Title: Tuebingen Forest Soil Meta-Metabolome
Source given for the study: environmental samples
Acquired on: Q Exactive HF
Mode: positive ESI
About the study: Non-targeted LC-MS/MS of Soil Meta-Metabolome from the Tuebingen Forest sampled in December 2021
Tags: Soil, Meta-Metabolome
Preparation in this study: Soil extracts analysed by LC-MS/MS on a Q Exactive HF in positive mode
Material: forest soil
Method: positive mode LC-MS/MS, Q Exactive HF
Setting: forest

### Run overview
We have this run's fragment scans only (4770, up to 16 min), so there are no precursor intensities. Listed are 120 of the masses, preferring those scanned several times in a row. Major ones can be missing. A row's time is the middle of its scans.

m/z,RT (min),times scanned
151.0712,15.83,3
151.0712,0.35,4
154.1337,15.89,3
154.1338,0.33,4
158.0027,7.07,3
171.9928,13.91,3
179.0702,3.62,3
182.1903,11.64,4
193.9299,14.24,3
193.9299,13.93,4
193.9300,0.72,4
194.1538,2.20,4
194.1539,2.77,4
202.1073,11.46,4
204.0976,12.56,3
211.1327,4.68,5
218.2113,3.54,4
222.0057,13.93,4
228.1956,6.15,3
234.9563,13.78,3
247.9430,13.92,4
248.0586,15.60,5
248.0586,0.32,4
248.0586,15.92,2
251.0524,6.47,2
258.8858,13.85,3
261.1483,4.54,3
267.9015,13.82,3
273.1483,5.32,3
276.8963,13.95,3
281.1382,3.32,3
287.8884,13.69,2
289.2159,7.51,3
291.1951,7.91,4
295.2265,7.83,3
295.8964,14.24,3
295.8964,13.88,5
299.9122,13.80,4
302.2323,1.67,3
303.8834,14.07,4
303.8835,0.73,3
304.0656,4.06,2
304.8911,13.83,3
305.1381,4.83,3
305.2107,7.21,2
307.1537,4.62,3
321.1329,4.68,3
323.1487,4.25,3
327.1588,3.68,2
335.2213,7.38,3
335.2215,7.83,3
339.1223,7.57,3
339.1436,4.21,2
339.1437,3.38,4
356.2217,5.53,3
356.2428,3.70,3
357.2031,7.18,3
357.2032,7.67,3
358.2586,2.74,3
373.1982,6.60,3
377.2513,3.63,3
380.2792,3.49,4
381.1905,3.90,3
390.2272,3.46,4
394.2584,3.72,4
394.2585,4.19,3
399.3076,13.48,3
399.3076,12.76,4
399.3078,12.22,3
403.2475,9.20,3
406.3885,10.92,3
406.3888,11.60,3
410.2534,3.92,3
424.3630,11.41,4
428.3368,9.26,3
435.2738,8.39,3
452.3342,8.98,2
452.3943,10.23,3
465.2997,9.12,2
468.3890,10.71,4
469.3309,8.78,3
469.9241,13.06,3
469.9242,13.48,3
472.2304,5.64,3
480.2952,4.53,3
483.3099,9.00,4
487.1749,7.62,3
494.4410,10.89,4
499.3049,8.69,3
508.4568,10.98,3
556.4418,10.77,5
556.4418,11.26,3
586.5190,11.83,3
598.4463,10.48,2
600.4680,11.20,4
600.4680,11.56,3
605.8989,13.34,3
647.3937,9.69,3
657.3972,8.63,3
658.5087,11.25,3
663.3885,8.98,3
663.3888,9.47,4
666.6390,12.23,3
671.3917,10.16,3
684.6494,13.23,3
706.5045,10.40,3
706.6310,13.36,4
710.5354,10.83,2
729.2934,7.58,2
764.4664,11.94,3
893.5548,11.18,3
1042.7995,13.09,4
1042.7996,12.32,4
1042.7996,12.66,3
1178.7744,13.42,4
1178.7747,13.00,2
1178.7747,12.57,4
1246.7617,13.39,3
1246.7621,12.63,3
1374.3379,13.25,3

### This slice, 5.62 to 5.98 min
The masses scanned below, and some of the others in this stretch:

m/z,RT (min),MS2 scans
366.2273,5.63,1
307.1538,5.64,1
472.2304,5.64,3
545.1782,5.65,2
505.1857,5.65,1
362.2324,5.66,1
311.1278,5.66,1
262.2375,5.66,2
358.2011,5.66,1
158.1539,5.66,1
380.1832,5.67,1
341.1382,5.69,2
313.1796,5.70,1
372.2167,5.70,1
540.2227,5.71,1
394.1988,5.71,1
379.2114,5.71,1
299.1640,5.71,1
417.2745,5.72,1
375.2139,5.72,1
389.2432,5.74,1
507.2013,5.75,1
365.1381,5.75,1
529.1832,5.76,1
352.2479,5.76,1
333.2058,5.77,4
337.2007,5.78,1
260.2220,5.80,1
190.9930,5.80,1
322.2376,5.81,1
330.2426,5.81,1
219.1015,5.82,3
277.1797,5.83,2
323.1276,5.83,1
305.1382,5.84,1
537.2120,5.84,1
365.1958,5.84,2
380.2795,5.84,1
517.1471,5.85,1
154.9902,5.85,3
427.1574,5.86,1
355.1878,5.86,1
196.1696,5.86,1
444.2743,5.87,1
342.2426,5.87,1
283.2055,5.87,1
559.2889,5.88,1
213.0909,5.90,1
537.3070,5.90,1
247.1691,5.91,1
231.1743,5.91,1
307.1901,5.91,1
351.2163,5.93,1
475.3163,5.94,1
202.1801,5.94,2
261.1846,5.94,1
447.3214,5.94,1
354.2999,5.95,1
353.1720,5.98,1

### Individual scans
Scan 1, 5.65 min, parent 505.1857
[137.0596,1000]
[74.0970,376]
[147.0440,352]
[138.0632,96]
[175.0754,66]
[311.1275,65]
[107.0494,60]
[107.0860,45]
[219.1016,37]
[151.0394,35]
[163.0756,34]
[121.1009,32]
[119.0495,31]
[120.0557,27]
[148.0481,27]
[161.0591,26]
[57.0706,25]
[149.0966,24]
Tentative composition C29H29O8+. Another ion of the same compound would help confirm this. (p = 0.73)

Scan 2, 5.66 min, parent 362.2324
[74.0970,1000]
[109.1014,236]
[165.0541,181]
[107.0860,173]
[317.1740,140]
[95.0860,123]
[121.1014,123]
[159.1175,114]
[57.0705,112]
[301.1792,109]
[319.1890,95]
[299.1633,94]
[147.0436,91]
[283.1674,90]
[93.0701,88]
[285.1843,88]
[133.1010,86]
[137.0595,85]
Ion formula C21H32NO4+; adduct and structure open. (p = 0.99)

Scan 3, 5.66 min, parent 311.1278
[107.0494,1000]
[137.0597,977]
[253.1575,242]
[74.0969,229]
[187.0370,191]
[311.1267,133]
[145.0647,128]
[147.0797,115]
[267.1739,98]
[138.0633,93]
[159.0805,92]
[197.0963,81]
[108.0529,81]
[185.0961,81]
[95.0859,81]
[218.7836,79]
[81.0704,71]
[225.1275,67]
Ion formula C19H19O4+; adduct and structure open. (p = 0.99)

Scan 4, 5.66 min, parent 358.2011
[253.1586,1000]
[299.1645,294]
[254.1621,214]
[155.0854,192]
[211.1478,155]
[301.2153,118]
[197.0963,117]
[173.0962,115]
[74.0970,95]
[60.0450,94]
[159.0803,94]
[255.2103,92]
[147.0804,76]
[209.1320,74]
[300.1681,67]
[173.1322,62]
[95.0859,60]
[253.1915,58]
Ion formula C21H28NO4+; adduct and structure open. (p = 0.94)

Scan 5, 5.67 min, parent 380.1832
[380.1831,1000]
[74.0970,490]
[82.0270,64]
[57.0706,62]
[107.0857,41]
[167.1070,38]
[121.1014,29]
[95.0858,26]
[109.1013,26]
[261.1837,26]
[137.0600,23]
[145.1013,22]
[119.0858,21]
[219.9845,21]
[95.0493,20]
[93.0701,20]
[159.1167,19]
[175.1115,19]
Ion formula C21H27NNaO4+; adduct and structure open. Another ion of the same compound would help confirm this. (p = 0.93)

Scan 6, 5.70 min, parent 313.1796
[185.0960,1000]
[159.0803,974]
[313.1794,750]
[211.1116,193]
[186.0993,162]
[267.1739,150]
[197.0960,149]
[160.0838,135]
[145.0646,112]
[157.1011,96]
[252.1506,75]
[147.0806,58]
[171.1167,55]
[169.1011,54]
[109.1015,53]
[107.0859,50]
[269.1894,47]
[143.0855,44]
Ion formula C20H25O3+; adduct and structure open. (p = 1.00) Class: Prenol lipids.

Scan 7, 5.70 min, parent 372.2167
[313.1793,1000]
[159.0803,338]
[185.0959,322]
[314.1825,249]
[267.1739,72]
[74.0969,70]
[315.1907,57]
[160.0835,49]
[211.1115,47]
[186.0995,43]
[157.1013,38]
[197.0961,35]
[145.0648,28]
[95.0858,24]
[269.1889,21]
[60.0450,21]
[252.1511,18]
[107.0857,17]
Ion formula C22H30NO4+; adduct and structure open. (p = 0.99)

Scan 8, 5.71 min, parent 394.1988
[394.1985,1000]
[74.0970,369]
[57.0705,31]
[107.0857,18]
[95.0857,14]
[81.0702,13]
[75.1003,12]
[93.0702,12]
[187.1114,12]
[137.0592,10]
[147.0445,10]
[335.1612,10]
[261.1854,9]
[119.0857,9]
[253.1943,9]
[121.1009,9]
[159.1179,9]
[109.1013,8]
Ion formula C22H29NNaO4+; adduct and structure open. Another ion of the same compound would help confirm this. (p = 0.97)

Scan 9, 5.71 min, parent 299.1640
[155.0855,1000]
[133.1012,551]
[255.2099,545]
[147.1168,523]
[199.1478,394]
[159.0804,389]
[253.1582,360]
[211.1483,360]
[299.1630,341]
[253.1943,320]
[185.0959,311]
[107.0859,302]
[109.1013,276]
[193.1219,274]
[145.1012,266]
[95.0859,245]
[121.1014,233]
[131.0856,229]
Ion formula C19H23O3+; adduct and structure open. (p = 0.99)

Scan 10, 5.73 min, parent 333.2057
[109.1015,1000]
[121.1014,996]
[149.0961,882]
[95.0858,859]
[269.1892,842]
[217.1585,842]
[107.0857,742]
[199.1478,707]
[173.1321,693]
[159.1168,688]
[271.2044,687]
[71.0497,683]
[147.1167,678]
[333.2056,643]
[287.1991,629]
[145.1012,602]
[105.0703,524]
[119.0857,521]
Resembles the [M+H]+ spectrum of 7-ethenyl-1,4a,7-trimethyl-6-oxo-2,3,4,8,8a,9,10,10a-octahydrophenanthrene-1-carboxylic acid (C=CC1(C)CC2CCC3C(C)(C(=O)O)CCCC3(C)C2=CC1=O, m/z 317.2111); the precursor differs by +O. 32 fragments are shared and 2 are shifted. That gives C20H28O4 ([M+H]+). The link is tentative.

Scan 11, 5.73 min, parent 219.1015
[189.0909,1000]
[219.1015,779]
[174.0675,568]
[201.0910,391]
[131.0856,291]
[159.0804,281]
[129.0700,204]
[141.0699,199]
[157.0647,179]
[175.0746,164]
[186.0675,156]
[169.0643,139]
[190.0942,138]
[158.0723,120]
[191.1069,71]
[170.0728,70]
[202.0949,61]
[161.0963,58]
Ion formula C13H15O3+; adduct and structure open. (p = 1.00)

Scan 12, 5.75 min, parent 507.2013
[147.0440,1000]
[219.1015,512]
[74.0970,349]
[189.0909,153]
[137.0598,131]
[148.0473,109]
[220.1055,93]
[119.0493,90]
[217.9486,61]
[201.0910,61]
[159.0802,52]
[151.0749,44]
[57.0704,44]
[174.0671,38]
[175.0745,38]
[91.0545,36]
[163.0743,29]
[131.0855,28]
[M+H]+ of C29H30O8; a weak lead is Lariciresinol p-coumarate, COc1cc(CC2COC(c3ccc(O)c(OC)c3)C2COC(=O)C=Cc2ccc(O)cc2)ccc1O or something close to it. (p = 0.60).
Chance of each structure for C29H30O8 [M+H]+: Lariciresinol p-coumarate, COc1cc(CC2COC(c3ccc(O)c(OC)c3)C2COC(=O)C=Cc2ccc(O)cc2)ccc1O, p=0.10; COc1cc(C2c3cc(O)c(OC)cc3CC(CO)C2COC(=O)C=Cc2ccc(O)cc2)ccc1O, p=0.05; COc1cc(C2c3cc(O)c(OC)cc3CC(COC(=O)C=Cc3ccc(O)cc3)C2CO)ccc1O (in silico), p=0.03; something else, p=0.82

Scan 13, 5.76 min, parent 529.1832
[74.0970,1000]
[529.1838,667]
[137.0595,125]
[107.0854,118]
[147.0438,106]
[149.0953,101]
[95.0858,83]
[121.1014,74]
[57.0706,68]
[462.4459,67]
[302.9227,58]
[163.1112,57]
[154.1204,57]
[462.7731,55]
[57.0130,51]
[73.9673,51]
Comes out with scan 12, and together they fit one molecule, C29H30O8, as [M+H]+ there and [M+Na]+ here. That would make the ion C29H30NaO8+.

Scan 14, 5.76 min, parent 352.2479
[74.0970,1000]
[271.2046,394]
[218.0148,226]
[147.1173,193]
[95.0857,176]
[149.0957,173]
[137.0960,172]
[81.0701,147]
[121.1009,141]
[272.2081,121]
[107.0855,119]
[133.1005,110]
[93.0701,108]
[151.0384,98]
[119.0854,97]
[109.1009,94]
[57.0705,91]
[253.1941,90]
Ion formula C20H34NO4+; adduct and structure open. (p = 1.00)

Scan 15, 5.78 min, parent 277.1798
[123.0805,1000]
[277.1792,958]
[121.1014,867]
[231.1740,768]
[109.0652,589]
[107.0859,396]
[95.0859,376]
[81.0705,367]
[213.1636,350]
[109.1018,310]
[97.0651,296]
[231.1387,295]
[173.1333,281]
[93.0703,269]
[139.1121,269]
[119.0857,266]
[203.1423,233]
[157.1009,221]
Ion formula C17H25O3+; adduct and structure open. (p = 1.00).
Chance of each structure for C17H24O3 [M+H]+: 13-Keto-8(14)-Podocarpen-18-oic acid, CC1(C(=O)O)CCCC2(C)C3CCC(=O)C=C3CCC12, p=0.25; something else, p=0.75

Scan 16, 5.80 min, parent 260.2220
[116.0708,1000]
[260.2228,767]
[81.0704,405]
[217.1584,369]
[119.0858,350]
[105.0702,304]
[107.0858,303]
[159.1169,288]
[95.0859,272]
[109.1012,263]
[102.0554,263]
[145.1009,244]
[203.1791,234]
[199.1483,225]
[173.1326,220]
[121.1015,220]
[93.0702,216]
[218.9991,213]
Tentative composition C14H30NO3+. (p = 0.78)

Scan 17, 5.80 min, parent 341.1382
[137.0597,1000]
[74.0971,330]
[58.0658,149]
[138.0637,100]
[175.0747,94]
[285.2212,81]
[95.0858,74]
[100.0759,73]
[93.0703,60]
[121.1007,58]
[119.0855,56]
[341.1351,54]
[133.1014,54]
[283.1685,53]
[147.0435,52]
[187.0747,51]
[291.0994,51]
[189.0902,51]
Ion formula C20H21O5+; adduct and structure open. (p = 1.00)

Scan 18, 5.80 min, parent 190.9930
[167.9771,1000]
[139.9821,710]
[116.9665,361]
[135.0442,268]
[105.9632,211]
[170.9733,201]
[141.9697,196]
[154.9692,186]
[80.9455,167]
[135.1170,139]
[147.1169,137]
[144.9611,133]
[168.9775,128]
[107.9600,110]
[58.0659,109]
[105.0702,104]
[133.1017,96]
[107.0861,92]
Reads as inorganic or metal-containing ion. (p = 0.80)

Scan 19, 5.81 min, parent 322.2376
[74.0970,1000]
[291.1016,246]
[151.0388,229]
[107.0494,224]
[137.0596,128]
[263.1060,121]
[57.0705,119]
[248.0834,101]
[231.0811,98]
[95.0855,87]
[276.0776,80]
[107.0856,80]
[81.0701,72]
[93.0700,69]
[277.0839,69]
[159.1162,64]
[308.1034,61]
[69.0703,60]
Ion formula C19H32NO3+; adduct and structure open. (p = 1.00)

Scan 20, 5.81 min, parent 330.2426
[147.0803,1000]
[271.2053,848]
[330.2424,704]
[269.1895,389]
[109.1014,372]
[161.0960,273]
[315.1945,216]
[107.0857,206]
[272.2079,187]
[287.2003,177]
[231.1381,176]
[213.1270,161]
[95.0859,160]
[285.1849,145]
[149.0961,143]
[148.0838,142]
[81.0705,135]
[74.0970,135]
Mass differences fit C2H7N to 285.1849. Tentative composition C21H32NO2+. (p = 0.65)

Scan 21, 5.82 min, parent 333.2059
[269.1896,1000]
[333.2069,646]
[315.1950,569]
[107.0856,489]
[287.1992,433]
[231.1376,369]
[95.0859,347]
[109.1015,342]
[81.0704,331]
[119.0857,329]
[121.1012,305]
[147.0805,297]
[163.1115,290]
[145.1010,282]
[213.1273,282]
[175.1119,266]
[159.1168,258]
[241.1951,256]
C20H29O4+; most likely C20H28O4 as [M+H]+. No structure assigned. (p = 0.92)

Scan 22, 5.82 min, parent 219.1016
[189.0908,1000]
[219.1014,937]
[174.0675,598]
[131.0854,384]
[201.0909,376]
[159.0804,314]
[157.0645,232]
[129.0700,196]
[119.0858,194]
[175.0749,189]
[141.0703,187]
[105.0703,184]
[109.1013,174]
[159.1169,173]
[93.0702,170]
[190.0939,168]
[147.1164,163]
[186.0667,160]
Ion formula C13H15O3+; adduct and structure open. (p = 1.00)

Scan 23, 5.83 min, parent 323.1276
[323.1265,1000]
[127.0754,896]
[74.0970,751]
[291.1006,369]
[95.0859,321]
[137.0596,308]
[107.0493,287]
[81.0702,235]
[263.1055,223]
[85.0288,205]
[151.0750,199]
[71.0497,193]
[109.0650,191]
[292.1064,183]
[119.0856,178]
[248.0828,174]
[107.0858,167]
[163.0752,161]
Tentative composition C20H19O4+. (p = 0.87)

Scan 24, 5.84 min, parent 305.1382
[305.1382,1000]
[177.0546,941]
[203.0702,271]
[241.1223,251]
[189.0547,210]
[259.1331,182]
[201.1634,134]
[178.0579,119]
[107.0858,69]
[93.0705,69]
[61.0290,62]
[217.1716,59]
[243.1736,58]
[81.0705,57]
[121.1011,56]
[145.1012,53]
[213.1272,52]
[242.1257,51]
C17H21O5+; most likely C17H20O5 as [M+H]+. No structure assigned. (p = 0.89).
Chance of each structure for C17H20O5 [M+H]+: CC1(C(=O)O)CCCC2(C)c3ccc(O)c(O)c3C(=O)CC12 (in silico), p=0.07; CC1(C(=O)O)CCCC2(C)c3cc(O)c(O)cc3C(=O)CC12 (in silico), p=0.05; something else, p=0.88

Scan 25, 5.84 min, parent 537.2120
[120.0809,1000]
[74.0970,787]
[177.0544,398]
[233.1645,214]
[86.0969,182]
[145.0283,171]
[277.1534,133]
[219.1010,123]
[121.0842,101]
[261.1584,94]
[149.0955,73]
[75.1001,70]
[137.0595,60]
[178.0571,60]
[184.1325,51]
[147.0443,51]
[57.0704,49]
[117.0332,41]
Fragments with one fitting formula: 120.0809 C8H10N+, 86.0969 C5H12N+. Commonly read as 120.0809 (phenylalanine immonium), 86.0969 (leucine or isoleucine immonium), though other structures fit.

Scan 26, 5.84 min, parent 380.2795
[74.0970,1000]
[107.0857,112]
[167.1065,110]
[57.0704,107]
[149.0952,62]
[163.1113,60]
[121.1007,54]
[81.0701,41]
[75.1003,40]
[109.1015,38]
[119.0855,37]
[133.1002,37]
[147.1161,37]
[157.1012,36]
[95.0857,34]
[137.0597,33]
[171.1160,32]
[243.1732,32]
Ion formula C22H38NO4+; adduct and structure open. (p = 1.00)

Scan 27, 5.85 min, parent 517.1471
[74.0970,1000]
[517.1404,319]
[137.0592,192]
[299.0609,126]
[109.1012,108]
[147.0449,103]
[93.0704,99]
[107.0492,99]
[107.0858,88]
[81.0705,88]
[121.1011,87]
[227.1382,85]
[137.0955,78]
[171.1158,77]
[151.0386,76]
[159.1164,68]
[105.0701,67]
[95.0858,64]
Fragments with one fitting formula: 151.0386 C8H7O3+, 109.1012 C8H13+, 107.0858 C8H11+, 107.0492 C7H7O+, 93.0704 C7H9+.

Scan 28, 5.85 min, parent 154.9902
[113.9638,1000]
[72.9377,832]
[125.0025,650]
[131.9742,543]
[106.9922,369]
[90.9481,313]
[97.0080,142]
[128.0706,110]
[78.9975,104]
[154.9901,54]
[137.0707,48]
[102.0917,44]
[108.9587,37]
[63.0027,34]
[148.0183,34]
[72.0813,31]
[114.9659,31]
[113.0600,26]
Probably not a sample metabolite as such: iron adduct ion, FeC4H7N2O+. (p = 0.90)

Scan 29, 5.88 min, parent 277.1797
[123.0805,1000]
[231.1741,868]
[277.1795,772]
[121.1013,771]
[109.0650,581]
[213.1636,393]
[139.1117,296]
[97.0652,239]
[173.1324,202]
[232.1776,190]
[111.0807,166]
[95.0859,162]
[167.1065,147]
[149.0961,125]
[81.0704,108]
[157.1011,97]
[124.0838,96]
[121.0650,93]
C17H25O3+; most likely C17H24O3 as [M+H]+. No structure assigned. (p = 0.98).
Chance of each structure for C17H24O3 [M+H]+: 13-Keto-8(14)-Podocarpen-18-oic acid, CC1(C(=O)O)CCCC2(C)C3CCC(=O)C=C3CCC12, p=0.55; CC1(C(=O)O)CCC2C(CCC3=CC(=O)CCC32C)C1, p=0.04; CC(C)=C1CC(C)(C(=O)O)C23CCCC12CC(=O)CC3, p=0.03; something else, p=0.38

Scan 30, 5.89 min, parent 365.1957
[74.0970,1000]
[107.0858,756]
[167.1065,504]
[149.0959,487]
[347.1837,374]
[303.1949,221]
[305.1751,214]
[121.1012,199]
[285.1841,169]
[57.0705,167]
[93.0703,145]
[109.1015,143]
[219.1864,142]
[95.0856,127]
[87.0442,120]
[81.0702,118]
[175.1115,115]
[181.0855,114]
Mass differences fit C2H4O2 to 305.1751. C20H29O6+; most likely C20H28O6 as [M+H]+. No structure assigned. (p = 0.89)

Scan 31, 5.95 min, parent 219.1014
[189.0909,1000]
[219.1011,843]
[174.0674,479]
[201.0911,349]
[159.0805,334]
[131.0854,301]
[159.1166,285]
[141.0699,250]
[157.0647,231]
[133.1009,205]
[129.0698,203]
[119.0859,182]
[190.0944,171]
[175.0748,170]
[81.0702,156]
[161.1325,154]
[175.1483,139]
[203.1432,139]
Ion formula C13H15O3+; adduct and structure open. (p = 1.00)

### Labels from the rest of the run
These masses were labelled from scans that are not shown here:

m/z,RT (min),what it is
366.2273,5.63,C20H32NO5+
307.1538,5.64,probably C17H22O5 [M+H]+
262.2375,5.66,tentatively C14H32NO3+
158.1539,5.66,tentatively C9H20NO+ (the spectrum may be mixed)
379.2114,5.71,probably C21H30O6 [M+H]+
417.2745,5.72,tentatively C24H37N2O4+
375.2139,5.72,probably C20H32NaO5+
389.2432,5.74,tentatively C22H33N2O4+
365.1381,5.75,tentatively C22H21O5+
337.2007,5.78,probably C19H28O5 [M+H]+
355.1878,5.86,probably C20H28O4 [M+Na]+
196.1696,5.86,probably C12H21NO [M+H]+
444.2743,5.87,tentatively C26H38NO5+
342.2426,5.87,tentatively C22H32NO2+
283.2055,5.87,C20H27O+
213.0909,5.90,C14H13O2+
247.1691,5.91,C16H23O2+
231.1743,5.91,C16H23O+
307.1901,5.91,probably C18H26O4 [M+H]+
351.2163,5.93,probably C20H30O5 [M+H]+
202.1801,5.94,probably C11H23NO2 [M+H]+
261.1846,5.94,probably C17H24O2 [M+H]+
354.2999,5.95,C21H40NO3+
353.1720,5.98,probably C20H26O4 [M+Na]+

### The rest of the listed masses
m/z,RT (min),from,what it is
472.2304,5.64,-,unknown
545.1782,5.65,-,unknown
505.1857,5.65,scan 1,tentatively C29H29O8+
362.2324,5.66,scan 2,C21H32NO4+
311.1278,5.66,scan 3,C19H19O4+
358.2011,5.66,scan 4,C21H28NO4+
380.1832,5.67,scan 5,probably C21H27NNaO4+
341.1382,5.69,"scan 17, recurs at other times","C20H21O5+ (perhaps background, or a peak's tail)"
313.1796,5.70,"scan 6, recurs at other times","C20H25O3+ (perhaps background, or a peak's tail)"
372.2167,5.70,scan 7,C22H30NO4+
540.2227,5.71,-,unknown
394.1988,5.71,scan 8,probably C22H29NNaO4+
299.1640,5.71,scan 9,C19H23O3+
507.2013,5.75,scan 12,"tentatively Lariciresinol p-coumarate or an isomer, C29H30O8 [M+H]+"
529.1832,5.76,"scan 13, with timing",probably [M+Na]+ of the molecule that gives 507.2013 (tentatively Lariciresinol p-coumarate or an isomer)
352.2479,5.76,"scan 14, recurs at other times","C20H34NO4+ (perhaps background, or a peak's tail)"
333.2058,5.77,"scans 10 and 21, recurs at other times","probably C20H28O4 [M+H]+ (perhaps background, or a peak's tail)"
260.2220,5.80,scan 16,tentatively C14H30NO3+
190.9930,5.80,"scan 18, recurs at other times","probably an inorganic or metal-containing ion (perhaps background, or a peak's tail)"
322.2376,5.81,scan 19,C19H32NO3+
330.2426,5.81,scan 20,tentatively C21H32NO2+
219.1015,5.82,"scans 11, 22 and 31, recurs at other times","C13H15O3+ (perhaps background, or a peak's tail)"
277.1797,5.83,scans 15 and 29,probably C17H24O3 [M+H]+
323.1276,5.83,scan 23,tentatively C20H19O4+
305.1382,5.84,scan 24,probably C17H20O5 [M+H]+
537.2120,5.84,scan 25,unknown
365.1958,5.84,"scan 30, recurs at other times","probably C20H28O6 [M+H]+ (perhaps background, or a peak's tail)"
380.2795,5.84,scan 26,C22H38NO4+
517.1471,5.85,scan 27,unknown
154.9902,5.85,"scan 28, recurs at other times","probably an iron adduct ion (perhaps background, or a peak's tail)"
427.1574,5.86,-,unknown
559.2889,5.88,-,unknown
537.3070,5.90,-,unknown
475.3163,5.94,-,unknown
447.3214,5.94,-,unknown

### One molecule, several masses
- At 5.75 min, 2 masses probably come from one molecule, tentatively Lariciresinol p-coumarate or an isomer (C29H30O8): 507.2013 [M+H]+ and 529.1832 [M+Na]+.